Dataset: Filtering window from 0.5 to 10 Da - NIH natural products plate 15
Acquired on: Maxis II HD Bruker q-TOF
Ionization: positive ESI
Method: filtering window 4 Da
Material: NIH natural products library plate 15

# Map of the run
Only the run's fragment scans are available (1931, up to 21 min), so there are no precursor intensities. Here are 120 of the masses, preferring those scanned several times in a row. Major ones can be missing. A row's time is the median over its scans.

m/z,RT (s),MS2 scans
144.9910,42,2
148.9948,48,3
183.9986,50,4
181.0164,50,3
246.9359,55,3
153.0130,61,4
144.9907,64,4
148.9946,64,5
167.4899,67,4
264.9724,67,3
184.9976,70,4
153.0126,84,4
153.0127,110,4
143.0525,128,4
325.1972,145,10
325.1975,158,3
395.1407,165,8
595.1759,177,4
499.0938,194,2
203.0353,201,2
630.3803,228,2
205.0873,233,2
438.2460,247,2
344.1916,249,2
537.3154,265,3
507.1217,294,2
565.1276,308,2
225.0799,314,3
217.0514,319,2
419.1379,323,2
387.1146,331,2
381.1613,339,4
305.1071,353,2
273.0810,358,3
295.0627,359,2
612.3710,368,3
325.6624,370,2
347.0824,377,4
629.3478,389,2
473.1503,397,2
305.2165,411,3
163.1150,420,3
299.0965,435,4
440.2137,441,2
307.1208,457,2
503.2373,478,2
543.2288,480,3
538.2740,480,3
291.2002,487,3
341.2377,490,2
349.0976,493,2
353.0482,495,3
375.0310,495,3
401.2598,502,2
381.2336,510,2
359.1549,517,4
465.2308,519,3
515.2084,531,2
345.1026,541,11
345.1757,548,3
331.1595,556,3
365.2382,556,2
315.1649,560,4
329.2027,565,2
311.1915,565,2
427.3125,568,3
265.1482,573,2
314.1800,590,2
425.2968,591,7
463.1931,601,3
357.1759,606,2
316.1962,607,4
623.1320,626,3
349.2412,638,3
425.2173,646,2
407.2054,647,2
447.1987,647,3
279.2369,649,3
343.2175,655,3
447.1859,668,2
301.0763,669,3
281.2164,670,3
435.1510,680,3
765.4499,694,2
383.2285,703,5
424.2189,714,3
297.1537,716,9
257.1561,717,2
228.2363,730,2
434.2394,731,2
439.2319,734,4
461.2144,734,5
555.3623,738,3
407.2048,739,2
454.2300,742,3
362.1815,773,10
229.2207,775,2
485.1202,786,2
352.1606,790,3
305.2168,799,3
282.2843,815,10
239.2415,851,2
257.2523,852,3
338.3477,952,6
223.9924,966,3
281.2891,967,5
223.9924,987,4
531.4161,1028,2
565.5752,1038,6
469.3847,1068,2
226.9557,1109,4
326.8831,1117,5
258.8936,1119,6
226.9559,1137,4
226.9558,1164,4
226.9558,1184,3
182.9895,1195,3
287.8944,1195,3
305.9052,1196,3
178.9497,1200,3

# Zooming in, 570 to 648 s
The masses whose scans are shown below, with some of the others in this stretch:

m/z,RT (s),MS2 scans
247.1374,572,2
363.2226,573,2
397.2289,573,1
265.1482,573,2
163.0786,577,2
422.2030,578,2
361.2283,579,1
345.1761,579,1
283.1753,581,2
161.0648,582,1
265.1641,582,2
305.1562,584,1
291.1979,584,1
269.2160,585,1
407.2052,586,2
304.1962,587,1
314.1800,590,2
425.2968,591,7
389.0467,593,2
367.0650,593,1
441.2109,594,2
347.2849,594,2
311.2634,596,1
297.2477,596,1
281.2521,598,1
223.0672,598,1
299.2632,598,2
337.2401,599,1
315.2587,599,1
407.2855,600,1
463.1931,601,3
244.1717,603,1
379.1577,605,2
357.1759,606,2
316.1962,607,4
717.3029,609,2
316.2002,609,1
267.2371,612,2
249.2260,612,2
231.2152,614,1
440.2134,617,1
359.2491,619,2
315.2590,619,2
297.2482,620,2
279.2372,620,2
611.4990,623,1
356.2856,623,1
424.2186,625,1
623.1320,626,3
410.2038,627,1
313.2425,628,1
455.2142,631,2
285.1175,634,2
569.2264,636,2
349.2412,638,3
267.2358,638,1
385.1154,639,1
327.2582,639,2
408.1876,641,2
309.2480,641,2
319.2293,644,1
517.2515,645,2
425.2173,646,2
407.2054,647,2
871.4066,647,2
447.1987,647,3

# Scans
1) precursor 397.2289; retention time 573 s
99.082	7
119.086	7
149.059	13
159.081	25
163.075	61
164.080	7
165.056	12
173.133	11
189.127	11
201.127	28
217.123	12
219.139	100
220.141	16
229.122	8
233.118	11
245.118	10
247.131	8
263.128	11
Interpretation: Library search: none. Formula: undetermined. Low-mass fragments fit 173.133 C13H17+, 119.086 C9H11+, 99.082 C6H11O+.

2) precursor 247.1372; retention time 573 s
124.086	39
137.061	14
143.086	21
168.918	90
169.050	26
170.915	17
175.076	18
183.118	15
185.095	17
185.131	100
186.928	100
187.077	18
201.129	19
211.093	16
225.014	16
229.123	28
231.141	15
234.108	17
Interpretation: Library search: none. Formula: undetermined.

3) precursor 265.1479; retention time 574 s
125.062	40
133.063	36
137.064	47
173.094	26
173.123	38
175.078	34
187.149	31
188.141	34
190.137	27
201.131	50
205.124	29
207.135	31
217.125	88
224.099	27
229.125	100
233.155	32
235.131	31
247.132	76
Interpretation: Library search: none. Formula: undetermined. Precursor loses 2 H2O to 229.125, CH2O2 + H2O to 201.131.

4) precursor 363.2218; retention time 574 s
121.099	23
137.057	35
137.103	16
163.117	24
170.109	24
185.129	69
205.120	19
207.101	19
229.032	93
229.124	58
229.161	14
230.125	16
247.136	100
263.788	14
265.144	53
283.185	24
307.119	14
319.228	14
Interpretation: Best ion formula, uncertain: C21H31O5+. This scan alone may not settle the call. Some main peaks are unassigned, so the spectrum may be mixed.

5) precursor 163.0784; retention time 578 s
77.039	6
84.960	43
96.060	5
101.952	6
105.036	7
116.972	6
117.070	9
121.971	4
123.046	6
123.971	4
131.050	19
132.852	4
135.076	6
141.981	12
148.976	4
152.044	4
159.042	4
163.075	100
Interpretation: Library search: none. Formula: undetermined. Low-mass fragments fit 123.046 C7H7O2+.

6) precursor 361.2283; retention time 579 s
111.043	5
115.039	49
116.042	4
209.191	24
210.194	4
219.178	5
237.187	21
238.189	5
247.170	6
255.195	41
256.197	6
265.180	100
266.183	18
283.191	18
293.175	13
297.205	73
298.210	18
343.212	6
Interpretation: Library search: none. Ranked ion formulas (unconfirmed): C16H33N4O3S+ 0.13. Low-mass fragments fit 115.039 C5H7O3+.

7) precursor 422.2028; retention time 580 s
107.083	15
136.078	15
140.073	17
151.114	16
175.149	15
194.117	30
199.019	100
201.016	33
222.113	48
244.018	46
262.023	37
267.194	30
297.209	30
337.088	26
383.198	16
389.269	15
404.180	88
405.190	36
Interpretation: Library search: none. Formula: undetermined.

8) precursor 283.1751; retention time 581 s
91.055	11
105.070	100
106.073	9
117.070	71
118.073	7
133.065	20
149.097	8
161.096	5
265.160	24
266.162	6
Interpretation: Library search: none. Ranked ion formulas (unconfirmed): C12H27O7+ 0.16. Low-mass fragments fit 105.070 C8H9+, 91.055 C7H7+.

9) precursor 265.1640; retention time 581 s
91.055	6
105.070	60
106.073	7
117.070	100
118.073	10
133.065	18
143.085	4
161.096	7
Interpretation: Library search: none. Ranked ion formulas (unconfirmed): C16H25OS+ 0.45; C12H25O6+ 0.20. Low-mass fragments fit 117.070 C9H9+, 105.070 C8H9+, 91.055 C7H7+.

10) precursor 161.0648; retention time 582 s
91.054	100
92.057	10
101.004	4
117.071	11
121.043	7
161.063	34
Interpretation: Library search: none. Formula: undetermined.

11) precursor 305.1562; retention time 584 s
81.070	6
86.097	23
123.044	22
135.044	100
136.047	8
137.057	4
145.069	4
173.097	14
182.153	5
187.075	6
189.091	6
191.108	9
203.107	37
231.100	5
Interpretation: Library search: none. Formula: undetermined. Low-mass fragments fit 86.097 C5H12N+, 81.070 C6H9+. Often a marker: 86.097 (leucine or isoleucine immonium); isomers are possible.

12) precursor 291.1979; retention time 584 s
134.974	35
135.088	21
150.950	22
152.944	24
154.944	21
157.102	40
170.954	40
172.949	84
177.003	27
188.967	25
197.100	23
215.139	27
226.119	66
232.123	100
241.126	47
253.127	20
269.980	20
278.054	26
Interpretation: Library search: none. Formula: undetermined. Precursor loses C3H9N to 232.123. Low-mass fragments fit 157.102 C12H13+.

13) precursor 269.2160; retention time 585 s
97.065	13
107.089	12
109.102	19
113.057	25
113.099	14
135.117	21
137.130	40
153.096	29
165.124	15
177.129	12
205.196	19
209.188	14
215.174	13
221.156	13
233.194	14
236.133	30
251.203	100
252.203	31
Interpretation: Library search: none. Formula: undetermined. Precursor loses 2 H2O to 233.194.

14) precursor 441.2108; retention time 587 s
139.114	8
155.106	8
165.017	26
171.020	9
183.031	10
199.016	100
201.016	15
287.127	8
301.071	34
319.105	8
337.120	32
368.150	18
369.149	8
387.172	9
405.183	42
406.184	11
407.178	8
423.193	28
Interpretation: Ion C23H34ClO6+, likely [M+H]+ of C23H33ClO6; structure open.
Peak formulas, by exact mass:
171.020 = C8H8ClO2+
199.016 = C9H8ClO3+
201.016 = C5H10ClO6+
287.127 = C11H24ClO6+
337.120 = C18H22ClO4+
369.149 = C19H26ClO5+ (C4H8O lost)
387.172 = C23H28ClO3+ (3 H2O lost)
405.183 = C23H30ClO4+ (2 H2O lost)
423.193 = C23H32ClO5+ (H2O lost)

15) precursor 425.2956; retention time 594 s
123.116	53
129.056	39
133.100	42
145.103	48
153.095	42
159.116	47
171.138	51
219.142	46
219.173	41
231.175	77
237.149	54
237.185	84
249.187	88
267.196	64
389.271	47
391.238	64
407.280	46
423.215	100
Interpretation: Best ion formula, uncertain: C24H41O6+. This scan alone may not settle the call.
Peak formulas, by exact mass:
123.116 = C9H15+
145.103 = C11H13+
159.116 = C12H15+
171.138 = C10H19O2+
231.175 = C16H23O+
237.149 = C14H21O3+
237.185 = C15H25O2+
249.187 = C16H25O2+
267.196 = C16H27O3+
389.271 = C24H37O4+ (2 H2O lost)
407.280 = C24H39O5+ (H2O lost)

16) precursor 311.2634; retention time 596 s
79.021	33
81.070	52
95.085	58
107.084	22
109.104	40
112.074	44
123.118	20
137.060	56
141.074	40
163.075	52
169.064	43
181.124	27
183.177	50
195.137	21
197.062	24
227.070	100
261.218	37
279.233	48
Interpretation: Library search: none. Formula: undetermined. Low-mass fragments fit 81.070 C6H9+.

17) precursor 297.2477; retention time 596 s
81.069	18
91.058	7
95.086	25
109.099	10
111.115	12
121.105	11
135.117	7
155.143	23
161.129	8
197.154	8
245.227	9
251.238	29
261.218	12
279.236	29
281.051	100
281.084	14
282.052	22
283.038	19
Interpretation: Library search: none. Formula: undetermined. Precursor loses H2O to 279.236. Low-mass fragments fit 95.086 C7H11+.

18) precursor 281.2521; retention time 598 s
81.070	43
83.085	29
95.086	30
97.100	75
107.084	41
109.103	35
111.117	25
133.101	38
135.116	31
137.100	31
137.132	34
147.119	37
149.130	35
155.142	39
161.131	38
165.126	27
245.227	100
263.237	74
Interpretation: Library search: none. Formula: undetermined. Low-mass fragments fit 81.070 C6H9+.

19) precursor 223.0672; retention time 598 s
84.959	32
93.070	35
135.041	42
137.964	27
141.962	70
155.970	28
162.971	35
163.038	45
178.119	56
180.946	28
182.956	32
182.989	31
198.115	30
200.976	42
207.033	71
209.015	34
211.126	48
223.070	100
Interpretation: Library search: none. Formula: undetermined.

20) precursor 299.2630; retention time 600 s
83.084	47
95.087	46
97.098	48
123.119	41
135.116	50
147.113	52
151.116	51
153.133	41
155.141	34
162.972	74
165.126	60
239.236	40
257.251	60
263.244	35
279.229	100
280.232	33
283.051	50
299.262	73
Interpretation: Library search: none. Formula: undetermined. Precursor loses C2H2O to 257.251.

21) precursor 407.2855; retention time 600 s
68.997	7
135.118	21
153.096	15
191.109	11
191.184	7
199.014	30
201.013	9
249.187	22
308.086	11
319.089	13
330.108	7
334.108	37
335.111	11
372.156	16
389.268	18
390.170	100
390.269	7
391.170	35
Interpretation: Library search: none. Formula: undetermined. Low-mass fragments fit 135.118 C10H15+.

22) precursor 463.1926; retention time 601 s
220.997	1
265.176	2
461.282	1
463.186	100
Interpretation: Ion C23H33ClNaO6+, likely [M+Na]+ of C23H33ClO6; structure open. Another ion of the same compound would help confirm this.
Peak formulas, by exact mass:
220.997 = C9H7ClNaO3+
265.176 = C14H26NaO3+
463.186 = precursor

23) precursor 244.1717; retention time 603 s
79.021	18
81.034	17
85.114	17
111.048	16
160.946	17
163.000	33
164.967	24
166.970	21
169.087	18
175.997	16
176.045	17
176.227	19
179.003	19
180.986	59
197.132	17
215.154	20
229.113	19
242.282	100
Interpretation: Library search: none. Formula: undetermined. Low-mass fragments fit 81.034 C5H5O+.

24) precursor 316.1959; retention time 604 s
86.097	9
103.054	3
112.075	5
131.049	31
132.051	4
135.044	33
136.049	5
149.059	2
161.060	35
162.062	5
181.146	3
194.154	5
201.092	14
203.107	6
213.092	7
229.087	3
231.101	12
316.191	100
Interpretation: Ion C19H26NO3+, likely [M+H]+ of C19H25NO3; structure open.
Peak formulas, by exact mass:
86.097 = C5H12N+
103.054 = C8H7+
112.075 = C6H10NO+
131.049 = C9H7O+
135.044 = C8H7O2+
149.059 = C9H9O2+
161.060 = C10H9O2+
194.154 = C12H20NO+
201.092 = C13H13O2+
203.107 = C13H15O2+
213.092 = C14H13O2+
229.087 = C14H13O3+ (C5H13N lost)
231.101 = C14H15O3+ (C5H11N lost)
316.191 = precursor

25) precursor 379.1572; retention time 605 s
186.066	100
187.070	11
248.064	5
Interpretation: Tentatively C=CCc1ccc(OC(C)C(=O)c2ccc(OC)c(OC)c2)c(OC)c1 (C21H24O5, [M+Na]+). This scan alone may not settle the call.
Possible structures for C21H24O5 [M+Na]+ (probability):
C=CCc1ccc(OC(C)C(=O)c2ccc(OC)c(OC)c2)c(OC)c1: 0.50
none of these: 0.50

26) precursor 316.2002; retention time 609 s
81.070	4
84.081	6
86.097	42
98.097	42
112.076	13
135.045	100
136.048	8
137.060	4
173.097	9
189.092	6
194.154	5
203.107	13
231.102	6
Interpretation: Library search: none. Formula: undetermined. Low-mass fragments fit 98.097 C6H12N+, 86.097 C5H12N+, 84.081 C5H10N+. Often a marker: 86.097 (leucine or isoleucine immonium); isomers are possible.

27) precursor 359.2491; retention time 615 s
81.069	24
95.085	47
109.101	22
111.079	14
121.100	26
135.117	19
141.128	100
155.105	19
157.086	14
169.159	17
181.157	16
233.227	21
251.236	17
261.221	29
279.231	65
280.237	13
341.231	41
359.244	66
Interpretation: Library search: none. Formula: undetermined. Low-mass fragments fit 135.117 C10H15+, 109.101 C8H13+.

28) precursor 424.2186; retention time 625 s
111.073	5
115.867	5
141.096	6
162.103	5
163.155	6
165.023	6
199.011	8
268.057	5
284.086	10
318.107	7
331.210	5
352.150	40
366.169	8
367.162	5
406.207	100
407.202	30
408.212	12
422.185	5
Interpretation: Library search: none. Formula: undetermined. Precursor loses H2O to 406.207. Low-mass fragments fit 163.155 C6H19N4O+.

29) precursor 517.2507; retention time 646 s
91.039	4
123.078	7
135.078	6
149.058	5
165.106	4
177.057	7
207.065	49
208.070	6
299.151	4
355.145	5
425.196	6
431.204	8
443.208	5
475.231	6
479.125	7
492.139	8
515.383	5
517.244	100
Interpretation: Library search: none. Formula: undetermined. Low-mass fragments fit 91.039 C3H7O3+.

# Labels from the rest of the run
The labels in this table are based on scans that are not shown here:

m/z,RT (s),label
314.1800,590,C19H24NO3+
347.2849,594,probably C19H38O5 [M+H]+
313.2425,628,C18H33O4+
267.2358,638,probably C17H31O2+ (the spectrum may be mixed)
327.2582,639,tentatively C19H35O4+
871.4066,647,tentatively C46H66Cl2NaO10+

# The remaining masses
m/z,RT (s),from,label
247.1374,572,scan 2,unlabelled
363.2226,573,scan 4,tentatively C21H31O5+ (the spectrum may be mixed)
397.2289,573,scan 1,unlabelled
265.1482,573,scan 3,unlabelled
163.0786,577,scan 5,unlabelled
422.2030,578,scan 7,unlabelled
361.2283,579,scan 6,unlabelled
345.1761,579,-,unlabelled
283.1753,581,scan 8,unlabelled
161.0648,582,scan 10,unlabelled
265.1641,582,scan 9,unlabelled
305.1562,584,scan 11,unlabelled
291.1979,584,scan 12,unlabelled
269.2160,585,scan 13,unlabelled
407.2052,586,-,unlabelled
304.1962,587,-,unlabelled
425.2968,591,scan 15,tentatively C24H41O6+
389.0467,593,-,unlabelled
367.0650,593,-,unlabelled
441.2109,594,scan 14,probably C23H33ClO6 [M+H]+
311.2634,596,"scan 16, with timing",probably [M+H-2H2O]+ of the molecule that gives 347.2849 (C19H38O5)
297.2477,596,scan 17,unlabelled
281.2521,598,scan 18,unlabelled
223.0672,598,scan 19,unlabelled
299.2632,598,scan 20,unlabelled
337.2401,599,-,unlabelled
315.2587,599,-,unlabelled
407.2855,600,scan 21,unlabelled
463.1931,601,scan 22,probably C23H33ClO6 [M+Na]+
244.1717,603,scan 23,unlabelled
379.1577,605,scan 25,"tentatively C=CCc1ccc(OC(C)C(=O)c2ccc(OC)c(OC)c2)c(OC)c1, C21H24O5 [M+Na]+"
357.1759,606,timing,probably [M+H]+ of the molecule that gives 379.1577 (tentatively C=CCc1ccc(OC(C)C(=O)c2ccc(OC)c(OC)c2)c(OC)c1)
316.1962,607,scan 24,probably C19H25NO3 [M+H]+
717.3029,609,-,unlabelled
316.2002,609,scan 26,unlabelled
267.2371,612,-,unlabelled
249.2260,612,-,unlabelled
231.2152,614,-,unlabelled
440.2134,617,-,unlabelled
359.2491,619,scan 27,unlabelled
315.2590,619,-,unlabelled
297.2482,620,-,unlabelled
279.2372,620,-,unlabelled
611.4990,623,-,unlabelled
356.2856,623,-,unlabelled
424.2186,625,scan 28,unlabelled
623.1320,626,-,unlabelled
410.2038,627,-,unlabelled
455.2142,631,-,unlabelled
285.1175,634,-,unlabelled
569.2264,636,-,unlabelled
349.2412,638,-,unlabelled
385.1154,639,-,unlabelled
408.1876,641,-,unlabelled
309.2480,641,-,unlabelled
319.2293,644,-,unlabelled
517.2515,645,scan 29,unlabelled
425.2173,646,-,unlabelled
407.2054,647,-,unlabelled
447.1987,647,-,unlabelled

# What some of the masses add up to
- At 594 s, 2 masses probably come from one molecule, C19H38O5: 347.2849 [M+H]+ and 311.2634 [M+H-2H2O]+.
- At 605 s, 2 masses probably come from one molecule, tentatively C=CCc1ccc(OC(C)C(=O)c2ccc(OC)c(OC)c2)c(OC)c1 (C21H24O5): 379.1577 [M+Na]+ and 357.1759 [M+H]+.